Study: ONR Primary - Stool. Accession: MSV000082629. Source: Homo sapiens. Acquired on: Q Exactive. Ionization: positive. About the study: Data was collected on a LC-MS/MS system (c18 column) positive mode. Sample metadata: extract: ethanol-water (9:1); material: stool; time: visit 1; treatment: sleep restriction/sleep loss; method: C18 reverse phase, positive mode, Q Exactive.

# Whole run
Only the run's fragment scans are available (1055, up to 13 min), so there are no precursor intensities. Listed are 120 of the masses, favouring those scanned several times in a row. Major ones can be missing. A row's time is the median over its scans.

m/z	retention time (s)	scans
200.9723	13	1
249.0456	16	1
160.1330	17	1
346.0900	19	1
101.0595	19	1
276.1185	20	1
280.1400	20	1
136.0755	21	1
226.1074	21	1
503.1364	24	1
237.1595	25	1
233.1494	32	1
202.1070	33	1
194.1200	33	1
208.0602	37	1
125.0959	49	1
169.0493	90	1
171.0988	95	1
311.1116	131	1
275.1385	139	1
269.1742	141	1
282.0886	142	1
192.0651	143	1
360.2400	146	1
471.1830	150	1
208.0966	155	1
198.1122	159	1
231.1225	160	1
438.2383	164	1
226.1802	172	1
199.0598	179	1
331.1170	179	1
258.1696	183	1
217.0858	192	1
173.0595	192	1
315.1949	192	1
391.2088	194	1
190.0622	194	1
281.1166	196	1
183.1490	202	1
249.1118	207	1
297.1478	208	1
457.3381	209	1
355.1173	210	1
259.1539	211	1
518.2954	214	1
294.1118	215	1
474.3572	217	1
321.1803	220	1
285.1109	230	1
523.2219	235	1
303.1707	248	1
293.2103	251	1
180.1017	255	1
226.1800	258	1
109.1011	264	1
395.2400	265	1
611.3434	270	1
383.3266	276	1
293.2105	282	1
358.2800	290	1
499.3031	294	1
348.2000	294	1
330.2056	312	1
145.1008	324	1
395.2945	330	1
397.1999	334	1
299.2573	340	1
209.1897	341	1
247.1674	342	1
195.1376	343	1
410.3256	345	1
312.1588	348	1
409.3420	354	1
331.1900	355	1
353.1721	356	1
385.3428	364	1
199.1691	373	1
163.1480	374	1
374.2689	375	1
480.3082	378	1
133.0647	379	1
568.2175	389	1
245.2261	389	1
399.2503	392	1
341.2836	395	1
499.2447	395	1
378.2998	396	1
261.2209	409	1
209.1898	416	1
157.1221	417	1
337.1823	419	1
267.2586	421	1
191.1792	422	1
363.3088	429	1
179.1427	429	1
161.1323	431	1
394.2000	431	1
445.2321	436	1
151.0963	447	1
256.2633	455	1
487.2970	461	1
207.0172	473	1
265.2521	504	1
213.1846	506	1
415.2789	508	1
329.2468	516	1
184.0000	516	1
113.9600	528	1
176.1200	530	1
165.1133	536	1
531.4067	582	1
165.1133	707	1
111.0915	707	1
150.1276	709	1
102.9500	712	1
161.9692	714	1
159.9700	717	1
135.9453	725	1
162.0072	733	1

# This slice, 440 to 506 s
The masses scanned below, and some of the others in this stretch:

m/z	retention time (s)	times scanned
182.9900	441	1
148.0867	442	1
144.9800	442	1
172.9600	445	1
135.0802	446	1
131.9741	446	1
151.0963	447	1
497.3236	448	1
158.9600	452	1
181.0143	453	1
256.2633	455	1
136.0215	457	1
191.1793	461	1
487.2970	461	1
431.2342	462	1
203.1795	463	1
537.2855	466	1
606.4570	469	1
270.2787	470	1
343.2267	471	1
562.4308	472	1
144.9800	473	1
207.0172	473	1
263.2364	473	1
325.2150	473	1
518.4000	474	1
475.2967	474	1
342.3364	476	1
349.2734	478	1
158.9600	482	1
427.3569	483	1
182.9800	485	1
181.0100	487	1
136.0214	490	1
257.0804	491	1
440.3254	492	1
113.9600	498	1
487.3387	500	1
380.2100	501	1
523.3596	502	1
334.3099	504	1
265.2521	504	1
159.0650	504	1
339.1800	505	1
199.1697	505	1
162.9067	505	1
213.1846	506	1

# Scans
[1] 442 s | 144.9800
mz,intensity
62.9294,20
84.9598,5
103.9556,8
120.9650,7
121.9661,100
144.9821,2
Reads as inorganic or metal-containing ion.

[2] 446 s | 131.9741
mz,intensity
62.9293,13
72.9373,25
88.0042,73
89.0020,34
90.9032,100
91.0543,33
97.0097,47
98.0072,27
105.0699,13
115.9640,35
Reads as inorganic or metal-containing ion. A better scan would help confirm this.

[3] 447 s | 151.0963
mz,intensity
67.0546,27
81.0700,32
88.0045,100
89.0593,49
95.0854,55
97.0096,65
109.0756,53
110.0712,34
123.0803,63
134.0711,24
Losses from the precursor: NH3 to 134.0711. Small ions: 134.0711 C7H8N3+, 110.0712 C5H8N3+, 109.0756 C6H9N2+, 89.0593 C4H9O2+.

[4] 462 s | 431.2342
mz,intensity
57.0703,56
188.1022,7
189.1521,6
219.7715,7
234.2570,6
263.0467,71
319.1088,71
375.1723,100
Ion C25H36O4P+, likely [M+H]+ of C25H35O4P; structure open.
Peak formulas, by exact mass: 57.0703: C4H9+ | 263.0467: C13H12O4P+ | 319.1088: C17H20O4P+ | 375.1723: C21H28O4P+ loss of C4H8

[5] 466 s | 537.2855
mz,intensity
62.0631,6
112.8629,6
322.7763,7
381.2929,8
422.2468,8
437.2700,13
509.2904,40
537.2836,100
Tentative composition C33H37N4O3+.
Peak formulas, by exact mass: 422.2468: C30H32NO+ | 437.2700: C29H33N4+ | 509.2904: C32H37N4O2+ loss of CO | 537.2836: C33H37N4O3+ precursor
Structure candidates for C33H36N4O3 [M+H]+, most likely first: C=Cc1c(C)c2[nH]c1=CC1=NC(=Cc3[nH]c4c(c3C)C(=O)OC(=O)C4C3N=C(C=2)C(C)C3CCC)C(CC)=C1C: 0.13 | C=Cc1c(C)c2cc3nc(c(C)c4nc(cc5[nH]c(cc1[nH]2)c(C)c5CC)C(C)=C4)C(CCC(=O)OC=O)C3C: 0.10 | C=Cc1c2[nH]c(c1C)C=C1NC(=C3CC(=O)OC(=O)c4c3[nH]c(c4C)C=c3[nH]c(c(C)c3CC)=C2)C(CC)C1C: 0.04 | none of these: 0.73

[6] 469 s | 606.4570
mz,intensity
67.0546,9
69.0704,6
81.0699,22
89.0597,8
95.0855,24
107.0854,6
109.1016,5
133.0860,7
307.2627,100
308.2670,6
Ion C32H64NO9+, likely [M+NH4]+ of C32H60O9; structure open.
Peak formulas, by exact mass: 67.0546: C5H7+ | 69.0704: C5H9+ | 81.0699: C6H9+ | 95.0855: C7H11+ | 107.0854: C8H11+ | 109.1016: C8H13+ | 307.2627: C20H35O2+
Structure candidates for C32H60O9 [M+NH4]+, most likely first: CCCCCC=CCC=CCCCCCCCC(=O)OCCOCCOCCOCCOCCOCCOCCO (in silico): 0.18 | none of these: 0.82

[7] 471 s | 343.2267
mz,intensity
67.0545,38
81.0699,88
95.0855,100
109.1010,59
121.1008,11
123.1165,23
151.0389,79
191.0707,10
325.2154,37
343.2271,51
Tentatively C=CCC=CCC=CCCCCCCCc1cccc(O)c1C(=O)O or a related isomer (C22H30O3, [M+H]+).
Peak formulas, by exact mass: 67.0545: C5H7+ | 81.0699: C6H9+ | 95.0855: C7H11+ | 109.1010: C8H13+ | 121.1008: C9H13+ | 123.1165: C9H15+ | 151.0389: C8H7O3+ | 191.0707: C11H11O3+ | 325.2154: C22H29O2+ loss of H2O | 343.2271: C22H31O3+ precursor

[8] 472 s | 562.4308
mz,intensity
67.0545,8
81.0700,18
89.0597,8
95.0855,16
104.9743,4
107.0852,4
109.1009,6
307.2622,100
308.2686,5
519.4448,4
Tentatively CCCCCC=CCC=CCCCCCCCC(=O)OCCOCCOCCOCCOCCOCCO or a related isomer (C30H56O8, [M+NH4]+).
Peak formulas, by exact mass: 67.0545: C5H7+ | 81.0700: C6H9+ | 95.0855: C7H11+ | 107.0852: C8H11+ | 109.1009: C8H13+ | 307.2622: C20H35O2+

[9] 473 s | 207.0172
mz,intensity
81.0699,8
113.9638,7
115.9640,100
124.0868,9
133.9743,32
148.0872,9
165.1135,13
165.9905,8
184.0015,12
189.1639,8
No annotation.

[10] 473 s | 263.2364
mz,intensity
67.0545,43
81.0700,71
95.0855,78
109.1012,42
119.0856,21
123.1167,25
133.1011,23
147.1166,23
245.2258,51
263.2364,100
Composition C18H31O+; not identified further. Class: Fatty Acyls.
Peak formulas, by exact mass: 67.0545: C5H7+ | 81.0700: C6H9+ | 95.0855: C7H11+ | 109.1012: C8H13+ | 119.0856: C9H11+ | 123.1167: C9H15+ | 133.1011: C10H13+ | 147.1166: C11H15+ | 245.2258: C18H29+ loss of H2O | 263.2364: C18H31O+ precursor

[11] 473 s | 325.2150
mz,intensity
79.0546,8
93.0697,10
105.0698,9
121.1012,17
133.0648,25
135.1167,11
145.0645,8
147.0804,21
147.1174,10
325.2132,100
Comes out with scan 7, and together they fit one molecule, C22H30O3, as [M+H]+ there and [M+H-H2O]+ here. From this scan alone: Ranked ion formulas (unconfirmed): C22H29O2+ 0.75. Assuming C22H29O2+: assigned ions: 147.1174 C11H15+, 147.0804 C10H11O+, 145.0645 C10H9O+, 135.1167 C10H15+, 133.0648 C9H9O+, 121.1012 C9H13+, 105.0698 C8H9+, 93.0697 C7H9+, 79.0546 C6H7+.

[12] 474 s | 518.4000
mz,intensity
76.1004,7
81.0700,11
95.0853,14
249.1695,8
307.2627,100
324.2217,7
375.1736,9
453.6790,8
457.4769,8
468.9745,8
Tentative composition C26H57NNaO7+. Another ion of the same compound would help confirm this. Some main peaks are unassigned, so the spectrum may be mixed.

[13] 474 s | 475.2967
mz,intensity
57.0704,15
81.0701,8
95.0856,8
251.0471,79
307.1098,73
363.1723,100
Tentatively bis(2,4-ditert-butylphenyl) hydrogen phosphate, CC(C)(C)c1ccc(OP(=O)(O)Oc2ccc(C(C)(C)C)cc2C(C)(C)C)c(C(C)(C)C)c1 (C28H43O4P, [M+H]+).
Peak formulas, by exact mass: 57.0704: C4H9+ | 81.0701: C6H9+ | 95.0856: C7H11+ | 251.0471: C12H12O4P+ | 307.1098: C16H20O4P+ | 363.1723: C20H28O4P+
Structure candidates for C28H43O4P [M+H]+, most likely first: bis(2,4-ditert-butylphenyl) hydrogen phosphate, CC(C)(C)c1ccc(OP(=O)(O)Oc2ccc(C(C)(C)C)cc2C(C)(C)C)c(C(C)(C)C)c1: 0.57 | none of these: 0.43

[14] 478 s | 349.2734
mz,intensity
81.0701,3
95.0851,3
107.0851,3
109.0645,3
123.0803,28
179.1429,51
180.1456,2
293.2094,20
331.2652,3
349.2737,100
Tentatively 12,15-Epoxy-13,14-dimethyleicosa-10,12,14-trienoic acid, CCCCCc1oc(C=CCCCCCCCCC(=O)O)c(C)c1C or a related isomer (C22H36O3, [M+H]+).
Peak formulas, by exact mass: 81.0701: C6H9+ | 95.0851: C7H11+ | 107.0851: C8H11+ | 109.0645: C7H9O+ | 123.0803: C8H11O+ | 179.1429: C12H19O+ | 349.2737: C22H37O3+ precursor
Structure candidates for C22H36O3 [M+H]+, most likely first: 12,15-Epoxy-13,14-dimethyleicosa-10,12,14-trienoic acid, CCCCCc1oc(C=CCCCCCCCCC(=O)O)c(C)c1C: 0.30 | none of these: 0.70

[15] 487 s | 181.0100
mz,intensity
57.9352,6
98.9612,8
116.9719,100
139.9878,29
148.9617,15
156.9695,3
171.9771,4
Reads as inorganic or metal-containing ion.

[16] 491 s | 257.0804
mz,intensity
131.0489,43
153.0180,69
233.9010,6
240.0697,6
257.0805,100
Ion C15H13O4+, likely [M+H]+ of C15H12O4; structure open.
Peak formulas, by exact mass: 131.0489: C9H7O+ | 153.0180: C7H5O4+ | 257.0805: C15H13O4+ precursor
Structure candidates for C15H12O4 [M+H]+, most likely first: O=C1CC(=C2C=CCC=C2)Oc2cc(O)cc(O)c21 (in silico): 0.12 | O=C1C=C(O)CC(=O)C1=C(O)C=Cc1ccccc1 (in silico): 0.08 | none of these: 0.80

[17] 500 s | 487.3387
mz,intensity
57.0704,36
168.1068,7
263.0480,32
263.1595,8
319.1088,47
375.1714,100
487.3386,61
Tentative composition C25H52KO6+. Another ion of the same compound would help confirm this. Some main peaks are unassigned, so the spectrum may be mixed.

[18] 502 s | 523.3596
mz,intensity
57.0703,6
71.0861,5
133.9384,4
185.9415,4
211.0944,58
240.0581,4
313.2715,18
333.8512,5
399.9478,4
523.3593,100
Tentative composition C28H52NaO7+.
Peak formulas, by exact mass: 57.0703: C4H9+ | 71.0861: C5H11+ | 211.0944: C9H16NaO4+ | 523.3593: C28H52NaO7+ precursor

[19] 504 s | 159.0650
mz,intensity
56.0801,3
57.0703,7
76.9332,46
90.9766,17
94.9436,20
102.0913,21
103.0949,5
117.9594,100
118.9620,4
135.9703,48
Reads as inorganic or metal-containing ion.

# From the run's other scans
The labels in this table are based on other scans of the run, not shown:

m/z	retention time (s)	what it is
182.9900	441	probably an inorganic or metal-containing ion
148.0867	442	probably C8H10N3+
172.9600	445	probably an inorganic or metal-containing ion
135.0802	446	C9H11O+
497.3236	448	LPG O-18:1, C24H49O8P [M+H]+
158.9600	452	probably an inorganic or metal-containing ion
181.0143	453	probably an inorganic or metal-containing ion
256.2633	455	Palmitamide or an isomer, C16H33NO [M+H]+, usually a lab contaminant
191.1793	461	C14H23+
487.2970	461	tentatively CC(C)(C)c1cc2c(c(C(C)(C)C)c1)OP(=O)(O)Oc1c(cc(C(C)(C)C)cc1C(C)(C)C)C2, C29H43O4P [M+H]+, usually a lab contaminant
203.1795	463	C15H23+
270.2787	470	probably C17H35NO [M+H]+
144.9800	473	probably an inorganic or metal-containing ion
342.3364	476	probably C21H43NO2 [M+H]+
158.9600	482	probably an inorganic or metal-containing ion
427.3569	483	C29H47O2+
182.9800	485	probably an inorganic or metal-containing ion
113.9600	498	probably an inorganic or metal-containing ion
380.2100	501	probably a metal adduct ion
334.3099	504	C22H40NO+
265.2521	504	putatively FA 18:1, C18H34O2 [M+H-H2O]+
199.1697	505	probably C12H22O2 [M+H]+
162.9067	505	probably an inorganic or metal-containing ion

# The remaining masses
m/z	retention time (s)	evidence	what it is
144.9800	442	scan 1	probably an inorganic or metal-containing ion
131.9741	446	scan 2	probably an inorganic or metal-containing ion
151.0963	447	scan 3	not assigned
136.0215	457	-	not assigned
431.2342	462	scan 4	probably C25H35O4P [M+H]+
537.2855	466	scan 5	tentatively C33H37N4O3+
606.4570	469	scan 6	probably C32H60O9 [M+NH4]+
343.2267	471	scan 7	tentatively C=CCC=CCC=CCCCCCCCc1cccc(O)c1C(=O)O or an isomer, C22H30O3 [M+H]+
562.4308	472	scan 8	tentatively CCCCCC=CCC=CCCCCCCCC(=O)OCCOCCOCCOCCOCCOCCO or an isomer, C30H56O8 [M+NH4]+, usually a lab contaminant
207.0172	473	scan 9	not assigned
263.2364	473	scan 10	C18H31O+
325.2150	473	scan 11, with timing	probably [M+H-H2O]+ of the molecule that gives 343.2267 (tentatively C=CCC=CCC=CCCCCCCCc1cccc(O)c1C(=O)O or an isomer)
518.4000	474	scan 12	tentatively C26H57NNaO7+ (the spectrum may be mixed)
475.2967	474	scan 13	tentatively bis(2,4-ditert-butylphenyl) hydrogen phosphate, C28H43O4P [M+H]+, usually a lab contaminant
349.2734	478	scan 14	tentatively 12,15-Epoxy-13,14-dimethyleicosa-10,12,14-trienoic acid or an isomer, C22H36O3 [M+H]+
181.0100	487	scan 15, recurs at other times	probably an inorganic or metal-containing ion (perhaps background, or a peak's tail)
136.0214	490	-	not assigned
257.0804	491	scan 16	probably C15H12O4 [M+H]+
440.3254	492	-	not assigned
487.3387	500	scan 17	tentatively C25H52KO6+ (the spectrum may be mixed)
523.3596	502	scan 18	tentatively C28H52NaO7+
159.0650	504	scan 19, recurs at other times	probably an inorganic or metal-containing ion (perhaps background, or a peak's tail)
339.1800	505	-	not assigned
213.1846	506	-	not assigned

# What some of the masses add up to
- At 471 s, 2 masses probably come from one molecule, tentatively C=CCC=CCC=CCCCCCCCc1cccc(O)c1C(=O)O or an isomer (C22H30O3): 343.2267 [M+H]+ and 325.2150 [M+H-H2O]+.